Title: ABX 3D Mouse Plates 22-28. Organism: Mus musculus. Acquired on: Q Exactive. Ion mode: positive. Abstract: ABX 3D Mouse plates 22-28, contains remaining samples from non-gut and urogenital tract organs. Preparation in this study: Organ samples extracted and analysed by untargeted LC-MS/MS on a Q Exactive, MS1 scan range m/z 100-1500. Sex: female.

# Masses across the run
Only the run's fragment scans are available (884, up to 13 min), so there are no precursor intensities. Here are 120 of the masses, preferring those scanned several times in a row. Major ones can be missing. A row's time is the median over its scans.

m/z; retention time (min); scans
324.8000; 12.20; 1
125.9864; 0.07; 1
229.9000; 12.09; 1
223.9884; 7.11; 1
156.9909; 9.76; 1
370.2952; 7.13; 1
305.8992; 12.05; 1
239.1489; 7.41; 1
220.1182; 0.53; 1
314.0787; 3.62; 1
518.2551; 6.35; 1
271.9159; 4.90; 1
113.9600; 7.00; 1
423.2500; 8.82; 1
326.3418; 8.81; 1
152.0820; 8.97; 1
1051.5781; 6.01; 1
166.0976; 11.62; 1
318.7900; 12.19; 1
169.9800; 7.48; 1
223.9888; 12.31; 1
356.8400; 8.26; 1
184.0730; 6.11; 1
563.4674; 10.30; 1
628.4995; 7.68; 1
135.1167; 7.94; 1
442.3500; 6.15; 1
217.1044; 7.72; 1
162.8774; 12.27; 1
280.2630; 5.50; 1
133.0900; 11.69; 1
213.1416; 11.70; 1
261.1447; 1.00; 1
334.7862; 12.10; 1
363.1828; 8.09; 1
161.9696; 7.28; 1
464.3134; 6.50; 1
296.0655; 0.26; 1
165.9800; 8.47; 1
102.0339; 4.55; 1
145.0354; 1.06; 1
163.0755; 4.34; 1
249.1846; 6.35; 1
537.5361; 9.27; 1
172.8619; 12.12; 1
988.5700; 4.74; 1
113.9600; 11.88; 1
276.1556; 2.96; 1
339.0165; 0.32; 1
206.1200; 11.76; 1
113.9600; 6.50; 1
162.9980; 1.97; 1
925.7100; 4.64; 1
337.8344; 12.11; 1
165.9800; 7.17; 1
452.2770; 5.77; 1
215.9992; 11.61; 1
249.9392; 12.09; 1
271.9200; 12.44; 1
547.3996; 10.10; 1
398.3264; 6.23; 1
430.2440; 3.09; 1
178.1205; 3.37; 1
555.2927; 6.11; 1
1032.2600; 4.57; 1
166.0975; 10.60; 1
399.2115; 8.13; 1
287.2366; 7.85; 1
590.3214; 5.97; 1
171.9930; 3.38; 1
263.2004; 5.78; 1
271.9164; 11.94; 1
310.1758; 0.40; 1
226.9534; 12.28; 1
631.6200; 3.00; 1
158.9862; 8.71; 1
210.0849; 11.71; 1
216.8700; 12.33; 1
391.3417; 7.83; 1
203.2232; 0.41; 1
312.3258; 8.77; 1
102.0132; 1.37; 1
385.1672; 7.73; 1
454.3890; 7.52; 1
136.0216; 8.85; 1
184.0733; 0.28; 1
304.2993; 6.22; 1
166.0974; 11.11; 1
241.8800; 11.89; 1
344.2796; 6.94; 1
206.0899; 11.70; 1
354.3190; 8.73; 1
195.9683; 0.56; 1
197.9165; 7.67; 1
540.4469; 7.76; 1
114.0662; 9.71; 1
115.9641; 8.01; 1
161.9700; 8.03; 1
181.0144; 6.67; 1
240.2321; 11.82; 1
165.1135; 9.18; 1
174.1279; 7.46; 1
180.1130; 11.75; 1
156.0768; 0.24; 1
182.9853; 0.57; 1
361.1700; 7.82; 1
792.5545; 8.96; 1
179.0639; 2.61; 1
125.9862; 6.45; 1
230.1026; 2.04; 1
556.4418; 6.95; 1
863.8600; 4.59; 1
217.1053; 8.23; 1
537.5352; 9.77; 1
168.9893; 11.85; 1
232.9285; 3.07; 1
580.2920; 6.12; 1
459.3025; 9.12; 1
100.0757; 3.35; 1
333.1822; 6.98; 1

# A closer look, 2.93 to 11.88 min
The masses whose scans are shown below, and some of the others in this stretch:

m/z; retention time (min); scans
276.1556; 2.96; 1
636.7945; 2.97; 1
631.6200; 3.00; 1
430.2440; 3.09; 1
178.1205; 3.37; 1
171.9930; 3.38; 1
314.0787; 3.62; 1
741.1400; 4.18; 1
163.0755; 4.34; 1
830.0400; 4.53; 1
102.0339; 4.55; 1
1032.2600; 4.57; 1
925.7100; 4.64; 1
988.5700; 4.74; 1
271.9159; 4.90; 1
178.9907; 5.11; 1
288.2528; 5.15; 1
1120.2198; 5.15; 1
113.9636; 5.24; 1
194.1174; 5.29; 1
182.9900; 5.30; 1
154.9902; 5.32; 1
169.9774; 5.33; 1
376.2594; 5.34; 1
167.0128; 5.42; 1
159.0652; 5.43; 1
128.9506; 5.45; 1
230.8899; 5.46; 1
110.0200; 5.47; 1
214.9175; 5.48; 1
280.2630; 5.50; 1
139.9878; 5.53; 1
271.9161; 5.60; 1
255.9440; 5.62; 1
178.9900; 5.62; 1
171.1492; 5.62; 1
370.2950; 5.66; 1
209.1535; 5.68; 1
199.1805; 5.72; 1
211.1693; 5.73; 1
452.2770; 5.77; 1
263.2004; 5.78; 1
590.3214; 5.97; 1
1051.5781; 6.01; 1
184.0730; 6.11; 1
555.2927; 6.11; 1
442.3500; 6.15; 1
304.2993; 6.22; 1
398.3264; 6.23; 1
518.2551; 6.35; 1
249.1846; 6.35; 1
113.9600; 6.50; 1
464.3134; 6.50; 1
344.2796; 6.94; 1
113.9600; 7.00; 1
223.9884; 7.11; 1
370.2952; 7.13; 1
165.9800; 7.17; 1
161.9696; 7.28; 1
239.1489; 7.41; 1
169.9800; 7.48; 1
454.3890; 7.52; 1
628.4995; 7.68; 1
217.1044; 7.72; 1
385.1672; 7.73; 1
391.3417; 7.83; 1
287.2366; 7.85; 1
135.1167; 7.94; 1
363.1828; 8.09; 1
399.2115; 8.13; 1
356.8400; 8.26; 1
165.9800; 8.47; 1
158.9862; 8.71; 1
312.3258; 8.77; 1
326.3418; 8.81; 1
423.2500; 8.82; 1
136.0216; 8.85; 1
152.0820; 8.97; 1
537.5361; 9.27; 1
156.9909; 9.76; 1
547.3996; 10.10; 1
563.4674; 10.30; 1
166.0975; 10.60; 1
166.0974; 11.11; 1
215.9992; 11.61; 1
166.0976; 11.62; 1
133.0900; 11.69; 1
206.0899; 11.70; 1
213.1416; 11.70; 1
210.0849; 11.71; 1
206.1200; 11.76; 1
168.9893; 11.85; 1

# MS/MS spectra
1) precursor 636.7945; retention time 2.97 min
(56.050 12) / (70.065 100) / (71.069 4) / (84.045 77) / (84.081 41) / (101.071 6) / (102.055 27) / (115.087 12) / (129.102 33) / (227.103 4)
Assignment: Low-mass fragments fit 129.102 C6H13N2O+, 115.087 C5H11N2O+, 102.055 C4H8NO2+, 101.071 C4H9N2O+, 84.081 C5H10N+, 84.045 C4H6NO+, 70.065 C4H8N+, 56.050 C3H6N+. Often a marker: 84.081 (lysine or pipecolate immonium), 84.045 (glutamate or glutamine fragment), 70.065 (proline immonium); isomers are possible. No formula scored well. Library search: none.

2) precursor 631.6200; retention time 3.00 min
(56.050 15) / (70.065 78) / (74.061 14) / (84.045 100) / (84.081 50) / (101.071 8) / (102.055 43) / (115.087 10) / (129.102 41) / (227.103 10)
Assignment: Low-mass fragments fit 129.102 C6H13N2O+, 115.087 C5H11N2O+, 102.055 C4H8NO2+, 101.071 C4H9N2O+, 84.081 C5H10N+, 84.045 C4H6NO+, 74.061 C3H8NO+, 70.065 C4H8N+, 56.050 C3H6N+. Often a marker: 84.081 (lysine or pipecolate immonium), 84.045 (glutamate or glutamine fragment), 70.065 (proline immonium); isomers are possible. No formula scored well. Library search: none.

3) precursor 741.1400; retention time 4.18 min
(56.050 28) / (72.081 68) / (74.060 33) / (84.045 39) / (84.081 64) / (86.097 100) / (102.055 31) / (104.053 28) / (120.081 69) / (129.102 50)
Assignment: Low-mass fragments fit 129.102 C6H13N2O+, 120.081 C8H10N+, 102.055 C4H8NO2+, 86.097 C5H12N+, 84.081 C5H10N+, 84.045 C4H6NO+, 74.060 C3H8NO+, 72.081 C4H10N+, 56.050 C3H6N+. Often a marker: 120.081 (phenylalanine immonium), 86.097 (leucine or isoleucine immonium), 84.081 (lysine or pipecolate immonium); isomers are possible. No formula scored well. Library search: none.

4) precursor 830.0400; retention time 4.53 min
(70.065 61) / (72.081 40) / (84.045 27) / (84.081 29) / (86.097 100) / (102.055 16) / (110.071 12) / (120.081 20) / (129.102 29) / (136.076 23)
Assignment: Low-mass fragments fit 136.076 C8H10NO+, 129.102 C6H13N2O+, 120.081 C8H10N+, 110.071 C5H8N3+, 102.055 C4H8NO2+, 86.097 C5H12N+, 84.081 C5H10N+, 84.045 C4H6NO+, 72.081 C4H10N+, 70.065 C4H8N+. Often a marker: 136.076 (tyrosine immonium), 120.081 (phenylalanine immonium), 86.097 (leucine or isoleucine immonium); isomers are possible. No formula scored well. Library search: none.

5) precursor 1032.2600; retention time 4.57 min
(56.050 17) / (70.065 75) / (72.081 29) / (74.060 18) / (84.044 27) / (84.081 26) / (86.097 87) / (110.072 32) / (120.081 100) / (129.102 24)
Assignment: Low-mass fragments fit 129.102 C6H13N2O+, 120.081 C8H10N+, 110.072 C5H8N3+, 86.097 C5H12N+, 84.081 C5H10N+, 84.044 C4H6NO+, 74.060 C3H8NO+, 72.081 C4H10N+, 70.065 C4H8N+, 56.050 C3H6N+. Often a marker: 120.081 (phenylalanine immonium), 110.072 (histidine immonium), 86.097 (leucine or isoleucine immonium); isomers are possible. No formula scored well. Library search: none.

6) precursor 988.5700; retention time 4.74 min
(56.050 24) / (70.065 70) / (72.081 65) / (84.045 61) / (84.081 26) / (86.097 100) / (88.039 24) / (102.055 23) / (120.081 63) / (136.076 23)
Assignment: Low-mass fragments fit 136.076 C8H10NO+, 120.081 C8H10N+, 102.055 C4H8NO2+, 88.039 C3H6NO2+, 86.097 C5H12N+, 84.081 C5H10N+, 84.045 C4H6NO+, 72.081 C4H10N+, 70.065 C4H8N+, 56.050 C3H6N+. Often a marker: 136.076 (tyrosine immonium), 120.081 (phenylalanine immonium), 86.097 (leucine or isoleucine immonium); isomers are possible. No formula scored well. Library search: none.

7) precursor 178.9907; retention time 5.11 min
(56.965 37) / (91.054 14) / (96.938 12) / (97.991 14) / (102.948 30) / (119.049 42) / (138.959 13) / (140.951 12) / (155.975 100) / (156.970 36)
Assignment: Likely inorganic or metal-containing ion.

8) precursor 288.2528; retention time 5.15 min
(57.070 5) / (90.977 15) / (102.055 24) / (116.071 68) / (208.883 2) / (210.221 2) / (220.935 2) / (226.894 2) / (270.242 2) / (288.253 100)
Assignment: [M+H]+ of C16H33NO3; probably 2-(dodecylamino)-3-hydroxybutanoic acid, CCCCCCCCCCCCNC(C(=O)O)C(C)O or a near isomer. Class: Carboxylic acids and derivatives.
Fragment ions: 57.070 C4H9+ | 102.055 C4H8NO2+ (loss of C12H26O) | 116.071 C5H10NO2+ (loss of C11H24O) | 288.253 C16H34NO3+ (precursor)
Ranked candidates for C16H33NO3 [M+H]+: 0.35 2-(dodecylamino)-3-hydroxybutanoic acid, CCCCCCCCCCCCNC(C(=O)O)C(C)O | 0.06 3-[2-hydroxydodecyl(methyl)amino]propanoic acid, CCCCCCCCCCC(O)CN(C)CCC(=O)O | 0.59 something else

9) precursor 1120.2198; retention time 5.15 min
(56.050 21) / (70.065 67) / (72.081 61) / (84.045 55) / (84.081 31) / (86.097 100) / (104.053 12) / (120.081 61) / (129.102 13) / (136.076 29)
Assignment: Low-mass fragments fit 136.076 C8H10NO+, 129.102 C6H13N2O+, 120.081 C8H10N+, 86.097 C5H12N+, 84.081 C5H10N+, 84.045 C4H6NO+, 72.081 C4H10N+, 70.065 C4H8N+, 56.050 C3H6N+. Often a marker: 136.076 (tyrosine immonium), 120.081 (phenylalanine immonium), 86.097 (leucine or isoleucine immonium); isomers are possible. No formula scored well. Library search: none.

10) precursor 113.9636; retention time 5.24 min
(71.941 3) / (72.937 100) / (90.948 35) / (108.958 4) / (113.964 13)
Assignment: Likely inorganic or metal-containing ion.

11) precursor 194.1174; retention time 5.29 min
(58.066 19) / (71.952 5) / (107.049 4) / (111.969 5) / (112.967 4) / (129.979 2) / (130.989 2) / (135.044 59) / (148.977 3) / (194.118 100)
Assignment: Ion formula C11H16NO2+; adduct and structure open. This scan alone may not settle the call.
Fragment ions: 58.066 C3H8N+ (loss of C8H8O2) | 107.049 C7H7O+ (loss of C4H9NO) | 135.044 C8H7O2+ (loss of C3H9N) | 194.118 C11H16NO2+ (precursor)
Ranked candidates for C11H16NO2 [M]+: 0.34 (4-carboxyphenyl)methyl-trimethylazanium, C[N+](C)(C)Cc1ccc(C(=O)O)cc1 | 0.66 something else

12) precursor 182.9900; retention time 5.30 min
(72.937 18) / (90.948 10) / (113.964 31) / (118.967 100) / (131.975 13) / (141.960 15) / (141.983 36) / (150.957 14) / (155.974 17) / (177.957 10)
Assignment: Likely inorganic or metal-containing ion.

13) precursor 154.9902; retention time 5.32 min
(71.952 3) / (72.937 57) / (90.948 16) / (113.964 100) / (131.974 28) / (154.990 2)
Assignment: Likely inorganic or metal-containing ion.

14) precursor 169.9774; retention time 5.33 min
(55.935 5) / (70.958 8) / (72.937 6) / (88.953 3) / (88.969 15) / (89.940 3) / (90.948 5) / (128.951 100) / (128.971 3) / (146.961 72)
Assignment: Likely inorganic or metal-containing ion.

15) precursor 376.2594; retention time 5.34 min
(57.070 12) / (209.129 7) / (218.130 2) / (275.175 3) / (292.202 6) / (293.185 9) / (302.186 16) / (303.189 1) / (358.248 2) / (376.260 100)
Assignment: [M+H]+ of C21H33N3O3, probably CC(C)(C)C(=O)Nc1cc(NC(=O)C(C)(C)C)cc(NC(=O)C(C)(C)C)c1. Class: Benzene and substituted derivatives.
Fragment ions: 57.070 C4H9+ from *C(C)(C)C | 209.129 C11H17N2O2+ (loss of C10H17NO) | 218.130 C12H16N3O+ (loss of C9H18O2) | 275.175 C16H23N2O2+ from *c1cc(NC(=O)C(C)(C)C)cc(NC(=O)C(C)(C)C)c1 | 292.202 C16H26N3O2+ from *Nc1cc(NC(=O)C(C)(C)C)cc(NC(=O)C(C)(C)C)c1 | 302.186 C17H24N3O2+ (loss of C4H10O) | 358.248 C21H32N3O2+ (loss of H2O) | 376.260 C21H34N3O3+ (precursor)
Ranked candidates for C21H33N3O3 [M+H]+: 0.76 CC(C)(C)C(=O)Nc1cc(NC(=O)C(C)(C)C)cc(NC(=O)C(C)(C)C)c1 | 0.24 something else

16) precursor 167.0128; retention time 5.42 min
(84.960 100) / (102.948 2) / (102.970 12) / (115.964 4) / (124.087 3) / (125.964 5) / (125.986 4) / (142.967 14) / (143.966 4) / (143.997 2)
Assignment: Likely inorganic or metal-containing ion.

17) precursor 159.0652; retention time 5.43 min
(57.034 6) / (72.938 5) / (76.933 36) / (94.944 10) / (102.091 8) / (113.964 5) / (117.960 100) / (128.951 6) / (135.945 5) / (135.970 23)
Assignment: Likely inorganic or metal-containing ion.

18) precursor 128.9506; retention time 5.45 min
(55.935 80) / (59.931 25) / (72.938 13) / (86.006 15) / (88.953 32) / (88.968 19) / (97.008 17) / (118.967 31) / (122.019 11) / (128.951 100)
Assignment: Likely inorganic or metal-containing ion.

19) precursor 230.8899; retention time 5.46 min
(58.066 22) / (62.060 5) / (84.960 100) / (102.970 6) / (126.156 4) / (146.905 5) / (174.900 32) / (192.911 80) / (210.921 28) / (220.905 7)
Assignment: Likely inorganic or metal-containing ion.

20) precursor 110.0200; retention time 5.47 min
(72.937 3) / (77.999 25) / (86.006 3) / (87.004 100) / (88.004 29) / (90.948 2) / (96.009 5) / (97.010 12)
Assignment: Likely inorganic or metal-containing ion. This scan alone may not settle the call.

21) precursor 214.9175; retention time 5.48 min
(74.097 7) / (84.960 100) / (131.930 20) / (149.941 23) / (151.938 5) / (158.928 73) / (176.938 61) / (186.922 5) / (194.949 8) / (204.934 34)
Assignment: Likely inorganic or metal-containing ion.

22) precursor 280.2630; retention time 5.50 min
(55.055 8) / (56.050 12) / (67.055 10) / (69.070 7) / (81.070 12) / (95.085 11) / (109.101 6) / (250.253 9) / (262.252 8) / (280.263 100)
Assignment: Tentatively the lipid SPB 18:2;O2 (C18H35NO2, [M+H-H2O]+).
Fragment ions: 55.055 C4H7+ | 56.050 C3H6N+ | 67.055 C5H7+ | 69.070 C5H9+ | 81.070 C6H9+ (loss of C12H25NO) | 95.085 C7H11+ (loss of C11H23NO) | 109.101 C8H13+ (loss of C10H21NO) | 250.253 C17H32N+ (loss of CH2O) | 262.252 C18H32N+ (loss of H2O) | 280.263 C18H34NO+ (precursor)

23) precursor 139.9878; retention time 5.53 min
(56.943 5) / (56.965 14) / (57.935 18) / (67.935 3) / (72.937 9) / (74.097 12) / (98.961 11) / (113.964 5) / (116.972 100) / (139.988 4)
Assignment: Likely inorganic or metal-containing ion.

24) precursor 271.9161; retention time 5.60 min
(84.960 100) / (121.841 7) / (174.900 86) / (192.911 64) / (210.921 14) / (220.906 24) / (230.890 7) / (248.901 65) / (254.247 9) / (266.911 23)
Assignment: Likely inorganic or metal-containing ion.

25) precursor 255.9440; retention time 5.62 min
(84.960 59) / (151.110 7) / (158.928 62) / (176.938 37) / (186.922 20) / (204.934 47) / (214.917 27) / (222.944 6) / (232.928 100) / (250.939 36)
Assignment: Likely inorganic or metal-containing ion.

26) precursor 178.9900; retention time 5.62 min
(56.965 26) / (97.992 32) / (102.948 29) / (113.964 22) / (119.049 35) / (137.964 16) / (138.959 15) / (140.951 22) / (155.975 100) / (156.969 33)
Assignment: Likely inorganic or metal-containing ion.

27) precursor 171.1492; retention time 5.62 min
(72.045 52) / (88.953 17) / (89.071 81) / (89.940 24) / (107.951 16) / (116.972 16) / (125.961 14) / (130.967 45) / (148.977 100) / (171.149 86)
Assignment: Best ion formula, uncertain: C9H19N2O+. Some main peaks are unassigned, so the spectrum may be mixed.

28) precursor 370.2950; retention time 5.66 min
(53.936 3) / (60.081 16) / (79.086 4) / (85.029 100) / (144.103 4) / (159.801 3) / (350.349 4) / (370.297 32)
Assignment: Likely formula C21H40NO4 ([M]+, ion C21H40NO4+). Class: Fatty Acyls.
Fragment ions: 60.081 C3H10N+ | 85.029 C4H5O2+ | 370.297 C21H40NO4+ (precursor)

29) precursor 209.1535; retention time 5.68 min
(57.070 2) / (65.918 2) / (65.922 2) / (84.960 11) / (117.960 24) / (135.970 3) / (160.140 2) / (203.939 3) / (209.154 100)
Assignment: Best ion formula, uncertain: C13H21O2+. This scan alone may not settle the call.

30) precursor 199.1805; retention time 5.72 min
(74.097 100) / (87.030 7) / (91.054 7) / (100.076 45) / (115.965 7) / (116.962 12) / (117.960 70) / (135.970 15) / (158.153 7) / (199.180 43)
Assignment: Likely formula C11H22N2O ([M+H]+, ion C11H23N2O+). Class: Organic carbonic acids and derivatives.
Fragment ions: 74.097 C4H12N+ (loss of C7H11NO) | 91.054 C7H7+ | 100.076 C5H10NO+ (loss of C6H13N) | 158.153 C9H20NO+ (loss of C2H3N) | 199.180 C11H23N2O+ (precursor)
Ranked candidates for C11H22N2O [M+H]+: 0.49 3-cyclohexyl-1,1-diethylurea, CCN(CC)C(=O)NC1CCCCC1 | 0.51 something else

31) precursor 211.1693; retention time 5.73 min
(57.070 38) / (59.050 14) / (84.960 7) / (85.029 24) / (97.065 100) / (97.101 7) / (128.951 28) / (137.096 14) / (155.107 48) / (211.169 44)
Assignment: Likely formula C13H22O2 ([M+H]+, ion C13H23O2+). Class: Organooxygen compounds.
Fragment ions: 57.070 C4H9+ (loss of C9H14O2) | 59.050 C3H7O+ (loss of C10H16O) | 85.029 C4H5O2+ (loss of C9H18) | 97.065 C6H9O+ (loss of C7H14O) | 97.101 C7H13+ (loss of C6H10O2) | 137.096 C9H13O+ (loss of C4H10O) | 155.107 C9H15O2+ (loss of C4H8) | 211.169 C13H23O2+ (precursor)

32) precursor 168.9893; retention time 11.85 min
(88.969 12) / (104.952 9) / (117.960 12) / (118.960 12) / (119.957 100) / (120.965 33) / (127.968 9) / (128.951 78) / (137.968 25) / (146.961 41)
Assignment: Likely inorganic or metal-containing ion.

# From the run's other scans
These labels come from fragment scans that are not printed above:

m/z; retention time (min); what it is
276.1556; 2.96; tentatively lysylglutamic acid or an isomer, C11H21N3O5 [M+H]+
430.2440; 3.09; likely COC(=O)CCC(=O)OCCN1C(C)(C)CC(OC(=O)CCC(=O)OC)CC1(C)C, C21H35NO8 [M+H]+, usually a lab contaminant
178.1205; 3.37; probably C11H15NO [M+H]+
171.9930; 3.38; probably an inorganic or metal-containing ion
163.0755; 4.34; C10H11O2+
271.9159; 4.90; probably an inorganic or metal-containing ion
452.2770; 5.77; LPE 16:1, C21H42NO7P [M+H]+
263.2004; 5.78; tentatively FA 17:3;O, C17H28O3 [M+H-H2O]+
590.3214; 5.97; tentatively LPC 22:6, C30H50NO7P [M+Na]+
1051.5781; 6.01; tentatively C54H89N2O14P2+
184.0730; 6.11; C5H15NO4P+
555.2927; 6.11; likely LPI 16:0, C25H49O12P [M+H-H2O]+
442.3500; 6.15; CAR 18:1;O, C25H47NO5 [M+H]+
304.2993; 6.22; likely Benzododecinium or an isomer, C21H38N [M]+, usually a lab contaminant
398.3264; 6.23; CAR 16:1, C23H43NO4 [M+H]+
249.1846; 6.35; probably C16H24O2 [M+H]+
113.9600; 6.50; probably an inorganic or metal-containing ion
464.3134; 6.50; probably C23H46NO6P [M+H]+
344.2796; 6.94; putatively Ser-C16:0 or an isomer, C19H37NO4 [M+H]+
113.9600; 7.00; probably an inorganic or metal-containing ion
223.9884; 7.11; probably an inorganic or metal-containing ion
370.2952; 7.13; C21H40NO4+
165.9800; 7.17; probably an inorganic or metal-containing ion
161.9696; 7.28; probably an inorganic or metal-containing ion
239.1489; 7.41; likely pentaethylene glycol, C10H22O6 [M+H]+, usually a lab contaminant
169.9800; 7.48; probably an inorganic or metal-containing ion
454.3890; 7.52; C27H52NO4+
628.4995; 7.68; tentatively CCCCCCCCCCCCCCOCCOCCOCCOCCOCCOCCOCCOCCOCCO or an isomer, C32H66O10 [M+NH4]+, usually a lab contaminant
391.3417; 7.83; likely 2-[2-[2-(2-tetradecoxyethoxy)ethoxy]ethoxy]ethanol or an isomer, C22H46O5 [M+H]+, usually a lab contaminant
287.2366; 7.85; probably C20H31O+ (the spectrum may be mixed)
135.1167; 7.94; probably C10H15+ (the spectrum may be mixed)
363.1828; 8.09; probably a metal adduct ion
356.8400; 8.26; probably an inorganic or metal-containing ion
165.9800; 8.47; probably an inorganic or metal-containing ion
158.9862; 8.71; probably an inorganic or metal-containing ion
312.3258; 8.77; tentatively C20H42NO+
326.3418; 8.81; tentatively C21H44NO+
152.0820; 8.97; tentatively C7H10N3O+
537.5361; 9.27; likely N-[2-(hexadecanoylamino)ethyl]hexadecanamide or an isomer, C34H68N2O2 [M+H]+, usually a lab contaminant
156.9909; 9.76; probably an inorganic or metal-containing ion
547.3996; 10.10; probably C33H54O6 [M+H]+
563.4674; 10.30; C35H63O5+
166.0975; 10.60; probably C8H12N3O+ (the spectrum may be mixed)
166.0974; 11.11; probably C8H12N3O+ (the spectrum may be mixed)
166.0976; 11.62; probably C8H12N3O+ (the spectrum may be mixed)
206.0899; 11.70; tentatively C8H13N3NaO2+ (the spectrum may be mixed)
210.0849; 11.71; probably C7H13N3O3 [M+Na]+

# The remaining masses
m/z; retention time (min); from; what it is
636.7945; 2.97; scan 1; no label
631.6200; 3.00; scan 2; no label
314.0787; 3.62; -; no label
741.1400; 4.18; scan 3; no label
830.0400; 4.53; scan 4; no label
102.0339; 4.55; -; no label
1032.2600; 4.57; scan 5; no label
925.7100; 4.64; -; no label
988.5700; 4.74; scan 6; no label
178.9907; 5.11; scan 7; probably an inorganic or metal-containing ion
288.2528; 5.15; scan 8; likely 2-(dodecylamino)-3-hydroxybutanoic acid or an isomer, C16H33NO3 [M+H]+
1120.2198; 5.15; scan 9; no label
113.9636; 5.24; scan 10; probably an inorganic or metal-containing ion
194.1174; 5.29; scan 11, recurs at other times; probably C11H16NO2+ (perhaps background, or a peak's tail)
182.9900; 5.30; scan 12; probably an inorganic or metal-containing ion
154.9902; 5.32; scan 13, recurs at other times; probably an inorganic or metal-containing ion (perhaps background, or a peak's tail)
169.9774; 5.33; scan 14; probably an inorganic or metal-containing ion
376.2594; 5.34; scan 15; likely CC(C)(C)C(=O)Nc1cc(NC(=O)C(C)(C)C)cc(NC(=O)C(C)(C)C)c1, C21H33N3O3 [M+H]+, usually a lab contaminant
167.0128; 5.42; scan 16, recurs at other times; probably an inorganic or metal-containing ion (perhaps background, or a peak's tail)
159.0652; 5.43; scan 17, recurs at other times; probably an inorganic or metal-containing ion (perhaps background, or a peak's tail)
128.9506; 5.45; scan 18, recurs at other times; probably an inorganic or metal-containing ion (perhaps background, or a peak's tail)
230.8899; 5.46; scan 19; probably an inorganic or metal-containing ion
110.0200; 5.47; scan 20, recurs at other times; probably an inorganic or metal-containing ion (perhaps background, or a peak's tail)
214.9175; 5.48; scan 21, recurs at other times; probably an inorganic or metal-containing ion (perhaps background, or a peak's tail)
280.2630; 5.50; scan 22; tentatively SPB 18:2;O2, C18H35NO2 [M+H-H2O]+
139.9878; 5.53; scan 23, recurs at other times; probably an inorganic or metal-containing ion (perhaps background, or a peak's tail)
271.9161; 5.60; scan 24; probably an inorganic or metal-containing ion
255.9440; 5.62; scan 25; probably an inorganic or metal-containing ion
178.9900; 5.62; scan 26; probably an inorganic or metal-containing ion
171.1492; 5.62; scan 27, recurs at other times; tentatively C9H19N2O+ (the spectrum may be mixed) (perhaps background, or a peak's tail)
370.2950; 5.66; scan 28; probably C21H40NO4 [M]+
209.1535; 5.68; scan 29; tentatively C13H21O2+
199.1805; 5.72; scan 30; probably C11H22N2O [M+H]+
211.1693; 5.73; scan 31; probably C13H22O2 [M+H]+
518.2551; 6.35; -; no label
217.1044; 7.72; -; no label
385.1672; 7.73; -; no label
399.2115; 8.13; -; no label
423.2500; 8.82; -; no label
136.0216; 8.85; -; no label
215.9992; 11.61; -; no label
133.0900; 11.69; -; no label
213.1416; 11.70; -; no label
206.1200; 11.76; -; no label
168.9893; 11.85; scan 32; probably an inorganic or metal-containing ion